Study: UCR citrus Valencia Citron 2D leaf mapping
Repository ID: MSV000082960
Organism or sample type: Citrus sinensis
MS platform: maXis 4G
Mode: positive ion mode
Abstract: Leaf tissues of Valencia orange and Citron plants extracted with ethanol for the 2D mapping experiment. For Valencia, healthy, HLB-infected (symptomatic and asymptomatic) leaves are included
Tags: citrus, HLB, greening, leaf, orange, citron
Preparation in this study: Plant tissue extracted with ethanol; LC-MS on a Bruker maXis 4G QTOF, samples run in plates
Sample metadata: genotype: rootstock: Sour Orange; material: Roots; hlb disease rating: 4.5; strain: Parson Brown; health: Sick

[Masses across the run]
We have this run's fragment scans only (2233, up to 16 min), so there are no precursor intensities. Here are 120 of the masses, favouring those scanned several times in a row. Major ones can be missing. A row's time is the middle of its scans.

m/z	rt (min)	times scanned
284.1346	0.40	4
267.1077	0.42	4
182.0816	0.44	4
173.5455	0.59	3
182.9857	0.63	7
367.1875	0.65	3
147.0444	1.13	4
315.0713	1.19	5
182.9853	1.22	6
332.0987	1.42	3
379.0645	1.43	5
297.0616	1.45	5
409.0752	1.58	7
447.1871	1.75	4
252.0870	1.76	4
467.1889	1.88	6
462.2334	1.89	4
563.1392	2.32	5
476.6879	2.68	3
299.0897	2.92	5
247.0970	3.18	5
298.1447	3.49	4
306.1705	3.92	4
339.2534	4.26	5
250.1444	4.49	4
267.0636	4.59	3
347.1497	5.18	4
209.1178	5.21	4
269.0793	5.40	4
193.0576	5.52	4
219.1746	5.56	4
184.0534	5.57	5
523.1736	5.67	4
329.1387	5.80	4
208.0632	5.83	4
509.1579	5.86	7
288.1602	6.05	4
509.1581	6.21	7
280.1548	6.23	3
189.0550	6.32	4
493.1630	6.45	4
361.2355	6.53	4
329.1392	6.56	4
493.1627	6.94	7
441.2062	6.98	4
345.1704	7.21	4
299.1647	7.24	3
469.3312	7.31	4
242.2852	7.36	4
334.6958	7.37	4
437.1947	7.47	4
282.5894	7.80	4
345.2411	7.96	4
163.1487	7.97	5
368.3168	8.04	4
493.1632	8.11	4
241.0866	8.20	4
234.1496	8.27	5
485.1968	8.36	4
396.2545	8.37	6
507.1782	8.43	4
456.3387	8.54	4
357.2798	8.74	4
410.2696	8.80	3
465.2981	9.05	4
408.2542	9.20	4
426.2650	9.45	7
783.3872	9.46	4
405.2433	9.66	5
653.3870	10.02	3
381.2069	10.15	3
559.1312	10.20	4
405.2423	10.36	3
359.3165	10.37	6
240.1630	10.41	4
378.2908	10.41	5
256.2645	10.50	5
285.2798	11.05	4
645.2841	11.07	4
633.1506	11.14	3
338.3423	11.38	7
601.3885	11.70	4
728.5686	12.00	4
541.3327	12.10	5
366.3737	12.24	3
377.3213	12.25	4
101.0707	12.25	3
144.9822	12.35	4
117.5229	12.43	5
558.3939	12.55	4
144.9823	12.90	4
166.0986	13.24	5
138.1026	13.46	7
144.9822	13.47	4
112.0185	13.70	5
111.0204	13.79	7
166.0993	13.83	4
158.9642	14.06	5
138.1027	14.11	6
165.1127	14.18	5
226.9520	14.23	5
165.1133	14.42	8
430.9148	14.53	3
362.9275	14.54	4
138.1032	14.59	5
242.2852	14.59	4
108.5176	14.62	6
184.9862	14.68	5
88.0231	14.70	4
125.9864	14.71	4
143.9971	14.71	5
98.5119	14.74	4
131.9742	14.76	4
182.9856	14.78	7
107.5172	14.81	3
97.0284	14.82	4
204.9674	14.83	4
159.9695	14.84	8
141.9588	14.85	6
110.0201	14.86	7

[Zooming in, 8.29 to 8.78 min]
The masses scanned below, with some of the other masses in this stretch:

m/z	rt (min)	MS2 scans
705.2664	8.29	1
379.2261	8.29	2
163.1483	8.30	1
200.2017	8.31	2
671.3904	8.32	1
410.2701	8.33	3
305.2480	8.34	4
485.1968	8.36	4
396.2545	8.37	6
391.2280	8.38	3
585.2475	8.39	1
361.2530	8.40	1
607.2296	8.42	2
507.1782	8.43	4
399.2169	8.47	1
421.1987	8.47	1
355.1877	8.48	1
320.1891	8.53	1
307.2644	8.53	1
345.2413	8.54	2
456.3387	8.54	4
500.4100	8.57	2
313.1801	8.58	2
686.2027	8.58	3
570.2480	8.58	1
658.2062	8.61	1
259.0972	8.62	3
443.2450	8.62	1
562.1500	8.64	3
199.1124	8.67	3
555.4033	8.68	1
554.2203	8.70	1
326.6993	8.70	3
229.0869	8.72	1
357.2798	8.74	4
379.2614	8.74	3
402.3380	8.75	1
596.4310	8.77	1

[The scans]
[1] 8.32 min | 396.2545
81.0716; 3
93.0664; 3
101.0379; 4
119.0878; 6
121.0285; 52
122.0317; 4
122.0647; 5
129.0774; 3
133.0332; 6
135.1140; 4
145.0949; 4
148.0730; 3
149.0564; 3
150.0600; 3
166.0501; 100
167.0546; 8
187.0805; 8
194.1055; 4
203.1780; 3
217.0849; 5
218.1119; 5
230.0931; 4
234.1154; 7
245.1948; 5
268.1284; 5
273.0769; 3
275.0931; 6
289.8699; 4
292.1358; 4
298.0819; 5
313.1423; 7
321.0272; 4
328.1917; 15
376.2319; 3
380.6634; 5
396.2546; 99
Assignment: C25H34NO3+; most likely C25H33NO3 as [M+H]+. No structure assigned. A better scan would help confirm this.
Annotated peaks:
- 396.2546 = C25H34NO3+ precursor
- 328.1917 = C20H26NO3+ (loss of C5H8)
- 217.0849 = C13H13O3+ (loss of C12H21N)
- 166.0501 = C8H8NO3+
- 121.0285 = C7H5O2+

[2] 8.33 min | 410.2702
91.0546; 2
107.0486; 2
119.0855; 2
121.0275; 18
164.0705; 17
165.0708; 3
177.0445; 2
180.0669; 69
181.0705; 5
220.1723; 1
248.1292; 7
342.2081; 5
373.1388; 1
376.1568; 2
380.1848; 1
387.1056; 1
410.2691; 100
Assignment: Formula candidates: C26H36NO3+ 0.65. The first would be C26H35NO3 as [M+H]+. Under C26H36NO3+: assigned product ions: 342.2081 C21H28NO3+, 248.1292 C14H18NO3+, 180.0669 C9H10NO3+, 164.0705 C9H10NO2+, 121.0275 C7H5O2+.

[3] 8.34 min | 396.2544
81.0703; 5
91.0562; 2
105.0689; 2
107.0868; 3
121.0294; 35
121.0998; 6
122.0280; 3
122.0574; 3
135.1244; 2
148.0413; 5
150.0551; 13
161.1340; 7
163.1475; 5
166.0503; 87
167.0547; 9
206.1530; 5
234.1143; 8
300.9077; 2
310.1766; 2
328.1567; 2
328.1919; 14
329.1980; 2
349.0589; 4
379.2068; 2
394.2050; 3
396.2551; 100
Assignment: Tentative composition C25H34NO3+.
Annotated peaks:
- 396.2551 = C25H34NO3+ precursor
- 328.1919 = C20H26NO3+ (loss of C5H8)
- 234.1143 = C13H16NO3+ (loss of C12H18)
- 206.1530 = C13H20NO+ (loss of C12H14O2)
- 166.0503 = C8H8NO3+
- 163.1475 = C12H19+
- 161.1340 = C12H17+
- 150.0551 = C8H8NO2+
- 121.0294 = C7H5O2+
- 81.0703 = C6H9+

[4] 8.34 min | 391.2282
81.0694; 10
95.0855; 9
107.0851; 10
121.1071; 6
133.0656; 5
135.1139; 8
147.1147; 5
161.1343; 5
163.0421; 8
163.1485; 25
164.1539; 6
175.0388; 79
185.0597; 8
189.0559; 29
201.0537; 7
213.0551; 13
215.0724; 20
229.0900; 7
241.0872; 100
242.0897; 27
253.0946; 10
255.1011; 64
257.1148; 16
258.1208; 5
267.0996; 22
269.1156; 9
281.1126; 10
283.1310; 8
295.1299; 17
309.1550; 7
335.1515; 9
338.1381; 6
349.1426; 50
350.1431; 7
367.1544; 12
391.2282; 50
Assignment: Tentative composition C26H31O3+. A better scan would help confirm this.
Annotated peaks:
- 391.2282 = C26H31O3+ precursor
- 269.1156 = C17H17O3+ (loss of C9H14)
- 255.1011 = C16H15O3+ (loss of C10H16)
- 241.0872 = C15H13O3+ (loss of C11H18)
- 215.0724 = C13H11O3+ (loss of C13H20)
- 213.0551 = C13H9O3+ (loss of C13H22)
- 201.0537 = C12H9O3+ (loss of C14H22)
- 189.0559 = C11H9O3+
- 185.0597 = C12H9O2+
- 175.0388 = C10H7O3+
- 163.1485 = C12H19+
- 161.1343 = C12H17+
- 133.0656 = C9H9O+
- 107.0851 = C8H11+
- 95.0855 = C7H11+
- 81.0694 = C6H9+

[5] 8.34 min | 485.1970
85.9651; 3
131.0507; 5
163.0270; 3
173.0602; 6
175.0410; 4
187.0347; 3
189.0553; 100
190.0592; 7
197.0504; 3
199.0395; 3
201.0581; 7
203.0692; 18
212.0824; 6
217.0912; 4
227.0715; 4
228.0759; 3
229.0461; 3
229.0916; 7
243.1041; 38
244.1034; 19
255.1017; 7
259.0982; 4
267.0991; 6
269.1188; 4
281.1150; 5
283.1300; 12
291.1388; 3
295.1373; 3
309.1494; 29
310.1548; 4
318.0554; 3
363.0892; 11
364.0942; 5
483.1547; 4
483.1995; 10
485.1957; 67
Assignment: C30H29O6+; most likely C30H28O6 as [M+H]+. No structure assigned.
Annotated peaks:
- 485.1957 = C30H29O6+ precursor
- 363.0892 = C21H15O6+ (loss of C9H14)
- 309.1494 = C20H21O3+ (loss of C10H8O3)
- 255.1017 = C16H15O3+
- 243.1041 = C15H15O3+
- 227.0715 = C14H11O3+
- 203.0692 = C12H11O3+
- 189.0553 = C11H9O3+
- 173.0602 = C11H9O2+
- 131.0507 = C9H7O+

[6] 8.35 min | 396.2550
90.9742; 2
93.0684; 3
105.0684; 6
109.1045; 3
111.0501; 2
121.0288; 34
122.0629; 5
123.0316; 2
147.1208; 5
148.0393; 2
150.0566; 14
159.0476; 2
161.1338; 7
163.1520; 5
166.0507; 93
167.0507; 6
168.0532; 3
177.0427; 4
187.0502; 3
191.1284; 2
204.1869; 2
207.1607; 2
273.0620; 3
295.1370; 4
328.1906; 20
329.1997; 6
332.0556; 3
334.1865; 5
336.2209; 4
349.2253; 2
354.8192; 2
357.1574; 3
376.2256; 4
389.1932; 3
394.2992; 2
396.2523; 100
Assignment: Tentative composition C25H34NO3+.
Annotated peaks:
- 396.2523 = C25H34NO3+ precursor
- 328.1906 = C20H26NO3+ (loss of C5H8)
- 167.0507 = C12H7O+
- 166.0507 = C8H8NO3+
- 161.1338 = C12H17+
- 150.0566 = C8H8NO2+
- 121.0288 = C7H5O2+

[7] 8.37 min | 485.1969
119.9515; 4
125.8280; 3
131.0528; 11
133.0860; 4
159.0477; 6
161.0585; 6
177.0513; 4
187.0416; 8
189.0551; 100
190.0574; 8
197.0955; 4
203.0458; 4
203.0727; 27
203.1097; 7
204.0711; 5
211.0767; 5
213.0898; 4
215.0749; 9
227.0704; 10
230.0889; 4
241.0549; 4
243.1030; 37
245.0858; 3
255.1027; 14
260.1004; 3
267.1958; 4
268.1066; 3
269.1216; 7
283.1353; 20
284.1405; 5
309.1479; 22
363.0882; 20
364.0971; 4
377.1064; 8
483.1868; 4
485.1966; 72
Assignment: C30H29O6+; most likely C30H28O6 as [M+H]+. No structure assigned. Likely class: Coumarins and derivatives.
Annotated peaks:
- 485.1966 = C30H29O6+ precursor
- 377.1064 = C22H17O6+ (loss of C8H12)
- 363.0882 = C21H15O6+ (loss of C9H14)
- 309.1479 = C20H21O3+ (loss of C10H8O3)
- 283.1353 = C18H19O3+
- 255.1027 = C16H15O3+
- 243.1030 = C15H15O3+
- 227.0704 = C14H11O3+
- 211.0767 = C14H11O2+
- 203.0727 = C12H11O3+
- 189.0551 = C11H9O3+

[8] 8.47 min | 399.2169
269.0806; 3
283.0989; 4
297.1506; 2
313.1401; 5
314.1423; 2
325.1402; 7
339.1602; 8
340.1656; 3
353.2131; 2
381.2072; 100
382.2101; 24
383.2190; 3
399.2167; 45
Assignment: C24H31O5+; most likely C24H30O5 as [M+H]+. No structure assigned.
Annotated peaks:
- 399.2167 = C24H31O5+ precursor
- 381.2072 = C24H29O4+ (loss of H2O)
- 339.1602 = C21H23O4+ (loss of C3H8O)
- 283.0989 = C17H15O4+ (loss of C7H16O)

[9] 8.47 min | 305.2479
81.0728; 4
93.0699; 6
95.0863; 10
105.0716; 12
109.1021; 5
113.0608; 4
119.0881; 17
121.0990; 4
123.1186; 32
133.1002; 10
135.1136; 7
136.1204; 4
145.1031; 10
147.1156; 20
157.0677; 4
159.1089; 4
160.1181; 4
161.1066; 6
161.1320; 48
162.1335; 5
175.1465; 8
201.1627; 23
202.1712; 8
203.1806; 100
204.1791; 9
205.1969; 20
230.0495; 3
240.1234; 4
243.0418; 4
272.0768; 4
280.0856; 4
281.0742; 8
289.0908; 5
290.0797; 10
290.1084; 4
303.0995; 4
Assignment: Ion formula C20H33O2+; adduct and structure open.
Annotated peaks:
- 205.1969 = C15H25+ (loss of C5H8O2)
- 203.1806 = C15H23+ (loss of C5H10O2)
- 201.1627 = C15H21+ (loss of C5H12O2)
- 161.1320 = C12H17+ (loss of C8H16O2)
- 133.1002 = C10H13+ (loss of C10H20O2)
- 123.1186 = C9H15+ (loss of C11H18O2)
- 109.1021 = C8H13+ (loss of C12H20O2)
- 105.0716 = C8H9+
- 95.0863 = C7H11+
- 93.0699 = C7H9+

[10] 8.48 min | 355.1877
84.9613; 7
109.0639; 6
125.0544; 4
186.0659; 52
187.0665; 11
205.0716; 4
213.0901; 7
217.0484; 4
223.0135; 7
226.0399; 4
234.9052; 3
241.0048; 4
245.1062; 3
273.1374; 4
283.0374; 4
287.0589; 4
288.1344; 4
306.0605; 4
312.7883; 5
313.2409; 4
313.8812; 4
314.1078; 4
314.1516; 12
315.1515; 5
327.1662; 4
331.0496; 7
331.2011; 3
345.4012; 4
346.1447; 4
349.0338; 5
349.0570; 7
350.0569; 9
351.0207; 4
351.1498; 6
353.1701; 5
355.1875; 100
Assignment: Tentative composition C20H28NaO4+.

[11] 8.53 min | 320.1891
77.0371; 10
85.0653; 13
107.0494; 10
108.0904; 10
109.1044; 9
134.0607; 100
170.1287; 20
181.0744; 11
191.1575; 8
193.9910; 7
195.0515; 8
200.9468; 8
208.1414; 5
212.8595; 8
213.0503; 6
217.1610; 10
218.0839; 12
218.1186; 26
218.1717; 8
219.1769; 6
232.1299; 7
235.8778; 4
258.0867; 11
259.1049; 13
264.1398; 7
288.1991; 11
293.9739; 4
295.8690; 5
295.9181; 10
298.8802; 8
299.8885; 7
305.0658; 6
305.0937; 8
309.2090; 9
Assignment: Formula candidates: C15H30NO4S+ 0.13.

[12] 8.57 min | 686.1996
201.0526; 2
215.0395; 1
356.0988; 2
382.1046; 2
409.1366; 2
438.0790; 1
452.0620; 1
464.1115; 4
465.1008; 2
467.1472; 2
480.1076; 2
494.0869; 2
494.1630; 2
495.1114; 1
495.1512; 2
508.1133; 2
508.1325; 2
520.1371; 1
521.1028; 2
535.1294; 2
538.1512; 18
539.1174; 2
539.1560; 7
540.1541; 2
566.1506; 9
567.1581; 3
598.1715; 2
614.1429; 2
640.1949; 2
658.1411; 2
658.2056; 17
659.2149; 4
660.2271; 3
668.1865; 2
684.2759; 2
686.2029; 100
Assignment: Losses from the precursor: CO to 658.2056, CH2O2 to 640.1949. Formula candidates: C38H33NNaO10+ 0.31.

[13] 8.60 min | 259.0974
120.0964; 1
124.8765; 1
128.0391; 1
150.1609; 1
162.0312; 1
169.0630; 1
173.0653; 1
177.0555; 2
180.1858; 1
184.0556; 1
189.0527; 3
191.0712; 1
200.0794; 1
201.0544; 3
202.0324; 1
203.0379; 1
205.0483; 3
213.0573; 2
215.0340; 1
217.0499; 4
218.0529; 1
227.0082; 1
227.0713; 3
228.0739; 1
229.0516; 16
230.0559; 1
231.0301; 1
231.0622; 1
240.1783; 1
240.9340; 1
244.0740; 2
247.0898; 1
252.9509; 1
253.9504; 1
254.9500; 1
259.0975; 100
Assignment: Ion formula C15H15O4+; adduct and structure open.
Annotated peaks:
- 259.0975 = C15H15O4+ precursor
- 229.0516 = C13H9O4+ (loss of C2H6)
- 227.0713 = C14H11O3+ (loss of CH4O)
- 217.0499 = C12H9O4+ (loss of C3H6)
- 215.0340 = C12H7O4+ (loss of C3H8)
- 213.0573 = C13H9O3+ (loss of C2H6O)
- 205.0483 = C11H9O4+ (loss of C4H6)
- 201.0544 = C12H9O3+ (loss of C3H6O)
- 191.0712 = C11H11O3+ (loss of C4H4O)
- 177.0555 = C10H9O3+ (loss of C5H6O)

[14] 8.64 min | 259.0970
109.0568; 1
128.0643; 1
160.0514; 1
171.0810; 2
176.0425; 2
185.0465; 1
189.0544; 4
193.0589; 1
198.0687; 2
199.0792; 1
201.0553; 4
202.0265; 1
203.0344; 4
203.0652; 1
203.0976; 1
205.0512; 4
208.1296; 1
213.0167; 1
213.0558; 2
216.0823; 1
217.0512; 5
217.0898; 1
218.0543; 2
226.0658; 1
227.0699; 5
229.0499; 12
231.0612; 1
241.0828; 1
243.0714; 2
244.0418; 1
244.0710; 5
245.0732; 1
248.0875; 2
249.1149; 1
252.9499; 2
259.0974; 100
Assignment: Ion formula C15H15O4+; adduct and structure open.
Annotated peaks:
- 259.0974 = C15H15O4+ precursor
- 229.0499 = C13H9O4+ (loss of C2H6)
- 227.0699 = C14H11O3+ (loss of CH4O)
- 217.0512 = C12H9O4+ (loss of C3H6)
- 213.0558 = C13H9O3+ (loss of C2H6O)
- 205.0512 = C11H9O4+ (loss of C4H6)
- 203.0344 = C11H7O4+ (loss of C4H8)
- 201.0553 = C12H9O3+ (loss of C3H6O)
- 189.0544 = C11H9O3+ (loss of C4H6O)
- 171.0810 = C12H11O+ (loss of C3H4O3)

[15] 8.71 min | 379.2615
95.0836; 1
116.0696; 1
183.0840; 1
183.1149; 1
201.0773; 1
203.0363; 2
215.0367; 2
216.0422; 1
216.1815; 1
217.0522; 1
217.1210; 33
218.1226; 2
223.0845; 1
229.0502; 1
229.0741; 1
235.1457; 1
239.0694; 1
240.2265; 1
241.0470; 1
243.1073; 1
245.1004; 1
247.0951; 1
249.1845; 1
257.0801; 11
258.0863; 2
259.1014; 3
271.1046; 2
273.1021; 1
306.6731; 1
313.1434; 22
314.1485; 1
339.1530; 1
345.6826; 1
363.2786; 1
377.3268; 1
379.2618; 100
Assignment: Ion formula C24H36NaO2+; adduct and structure open. This ion alone may not settle the call.

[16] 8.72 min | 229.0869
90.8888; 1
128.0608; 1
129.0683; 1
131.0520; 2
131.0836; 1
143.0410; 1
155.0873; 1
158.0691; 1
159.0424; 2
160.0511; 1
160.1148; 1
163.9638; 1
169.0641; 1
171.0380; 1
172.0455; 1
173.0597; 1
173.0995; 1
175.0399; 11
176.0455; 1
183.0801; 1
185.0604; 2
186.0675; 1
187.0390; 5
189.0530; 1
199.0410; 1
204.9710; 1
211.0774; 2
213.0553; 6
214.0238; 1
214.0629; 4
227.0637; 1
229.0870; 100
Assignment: Ion formula C14H13O3+; adduct and structure open.
Annotated peaks:
- 229.0870 = C14H13O3+ precursor
- 213.0553 = C13H9O3+ (loss of CH4)
- 211.0774 = C14H11O2+ (loss of H2O)
- 199.0410 = C12H7O3+ (loss of C2H6)
- 187.0390 = C11H7O3+ (loss of C3H6)
- 185.0604 = C12H9O2+ (loss of C2H4O)
- 183.0801 = C13H11O+ (loss of CH2O2)
- 175.0399 = C10H7O3+ (loss of C4H6)
- 173.0597 = C11H9O2+ (loss of C3H4O)
- 169.0641 = C12H9O+ (loss of C2H4O2)
- 155.0873 = C12H11+ (loss of C2H2O3)

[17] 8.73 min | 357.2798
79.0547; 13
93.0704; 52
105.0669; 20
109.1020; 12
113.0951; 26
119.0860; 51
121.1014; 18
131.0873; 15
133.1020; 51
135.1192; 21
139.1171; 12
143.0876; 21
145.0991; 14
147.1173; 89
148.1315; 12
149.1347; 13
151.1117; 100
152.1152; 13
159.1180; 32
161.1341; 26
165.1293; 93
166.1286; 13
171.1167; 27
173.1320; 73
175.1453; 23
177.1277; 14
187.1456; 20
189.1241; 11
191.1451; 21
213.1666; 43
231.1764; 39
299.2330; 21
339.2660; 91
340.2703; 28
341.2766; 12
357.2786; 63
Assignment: Ion formula C24H37O2+; adduct and structure open.
Annotated peaks:
- 357.2786 = C24H37O2+ precursor
- 231.1764 = C16H23O+ (loss of C8H14O)
- 191.1451 = C13H19O+ (loss of C11H18O)
- 177.1277 = C12H17O+ (loss of C12H20O)
- 173.1320 = C13H17+ (loss of C11H20O2)
- 171.1167 = C13H15+ (loss of C11H22O2)
- 165.1293 = C11H17O+ (loss of C13H20O)
- 161.1341 = C12H17+ (loss of C12H20O2)
- 159.1180 = C12H15+ (loss of C12H22O2)
- 151.1117 = C10H15O+
- 147.1173 = C11H15+
- 133.1020 = C10H13+
- 131.0873 = C10H11+
- 121.1014 = C9H13+
- 119.0860 = C9H11+
- 113.0951 = C7H13O+
- 109.1020 = C8H13+
- 93.0704 = C7H9+
- 79.0547 = C6H7+

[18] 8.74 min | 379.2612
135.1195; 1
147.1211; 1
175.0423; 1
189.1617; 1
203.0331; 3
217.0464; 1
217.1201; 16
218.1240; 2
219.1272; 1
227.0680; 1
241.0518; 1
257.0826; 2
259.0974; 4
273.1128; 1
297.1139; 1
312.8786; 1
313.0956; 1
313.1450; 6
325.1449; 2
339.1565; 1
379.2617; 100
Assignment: Ion formula C24H36NaO2+; adduct and structure open. This ion alone may not settle the call.

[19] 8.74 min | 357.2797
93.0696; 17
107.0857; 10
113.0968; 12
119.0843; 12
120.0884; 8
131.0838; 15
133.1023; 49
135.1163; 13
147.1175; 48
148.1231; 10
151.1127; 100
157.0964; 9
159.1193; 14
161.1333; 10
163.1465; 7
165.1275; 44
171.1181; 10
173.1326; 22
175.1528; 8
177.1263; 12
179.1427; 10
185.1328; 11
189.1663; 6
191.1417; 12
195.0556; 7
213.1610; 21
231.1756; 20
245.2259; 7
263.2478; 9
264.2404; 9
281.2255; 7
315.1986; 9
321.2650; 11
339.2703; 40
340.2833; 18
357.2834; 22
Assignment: Ion formula C24H37O2+; adduct and structure open.
Annotated peaks:
- 357.2834 = C24H37O2+ precursor
- 339.2703 = C24H35O+ (loss of H2O)
- 281.2255 = C21H29+ (loss of C3H8O2)
- 245.2259 = C18H29+ (loss of C6H8O2)
- 231.1756 = C16H23O+ (loss of C8H14O)
- 185.1328 = C14H17+ (loss of C10H20O2)
- 179.1427 = C12H19O+ (loss of C12H18O)
- 177.1263 = C12H17O+ (loss of C12H20O)
- 173.1326 = C13H17+ (loss of C11H20O2)
- 171.1181 = C13H15+ (loss of C11H22O2)
- 165.1275 = C11H17O+ (loss of C13H20O)
- 161.1333 = C12H17+ (loss of C12H20O2)
- 151.1127 = C10H15O+
- 147.1175 = C11H15+
- 135.1163 = C10H15+
- 133.1023 = C10H13+
- 113.0968 = C7H13O+
- 107.0857 = C8H11+
- 93.0696 = C7H9+

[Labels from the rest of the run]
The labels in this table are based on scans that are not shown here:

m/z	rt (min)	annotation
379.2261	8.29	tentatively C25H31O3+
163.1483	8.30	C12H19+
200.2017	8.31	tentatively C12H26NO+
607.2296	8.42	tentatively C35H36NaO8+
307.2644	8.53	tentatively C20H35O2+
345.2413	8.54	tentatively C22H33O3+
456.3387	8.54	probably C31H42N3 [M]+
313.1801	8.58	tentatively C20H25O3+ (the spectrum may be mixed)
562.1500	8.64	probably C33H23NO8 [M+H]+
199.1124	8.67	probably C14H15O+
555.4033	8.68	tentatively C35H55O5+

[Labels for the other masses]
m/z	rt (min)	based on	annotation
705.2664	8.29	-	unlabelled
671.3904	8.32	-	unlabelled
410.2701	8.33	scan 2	unlabelled
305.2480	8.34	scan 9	C20H33O2+
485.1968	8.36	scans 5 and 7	probably C30H28O6 [M+H]+
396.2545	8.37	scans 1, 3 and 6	probably C25H33NO3 [M+H]+
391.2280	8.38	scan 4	tentatively C26H31O3+
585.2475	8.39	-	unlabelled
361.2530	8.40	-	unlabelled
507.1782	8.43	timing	probably [M+Na]+ of the molecule that gives 485.1968 (C30H28O6)
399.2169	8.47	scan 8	probably C24H30O5 [M+H]+
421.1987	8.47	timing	probably [M+Na]+ of the molecule that gives 399.2169 (C24H30O5)
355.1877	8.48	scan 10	tentatively C20H28NaO4+
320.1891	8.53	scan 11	unlabelled
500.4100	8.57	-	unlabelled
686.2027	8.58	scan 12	unlabelled
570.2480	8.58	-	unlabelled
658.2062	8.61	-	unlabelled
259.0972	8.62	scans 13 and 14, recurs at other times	C15H15O4+ (perhaps background, or a peak's tail)
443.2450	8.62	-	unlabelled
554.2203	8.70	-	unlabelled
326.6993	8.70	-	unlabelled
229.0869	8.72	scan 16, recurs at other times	C14H13O3+ (perhaps background, or a peak's tail)
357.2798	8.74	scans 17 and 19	C24H37O2+
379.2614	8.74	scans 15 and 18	probably C24H36NaO2+
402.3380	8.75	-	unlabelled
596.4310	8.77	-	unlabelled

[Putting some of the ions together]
- At 8.36 min, 2 masses probably come from one molecule, C30H28O6: 485.1968 [M+H]+ and 507.1782 [M+Na]+.
- At 8.47 min, 2 masses probably come from one molecule, C24H30O5: 399.2169 [M+H]+ and 421.1987 [M+Na]+.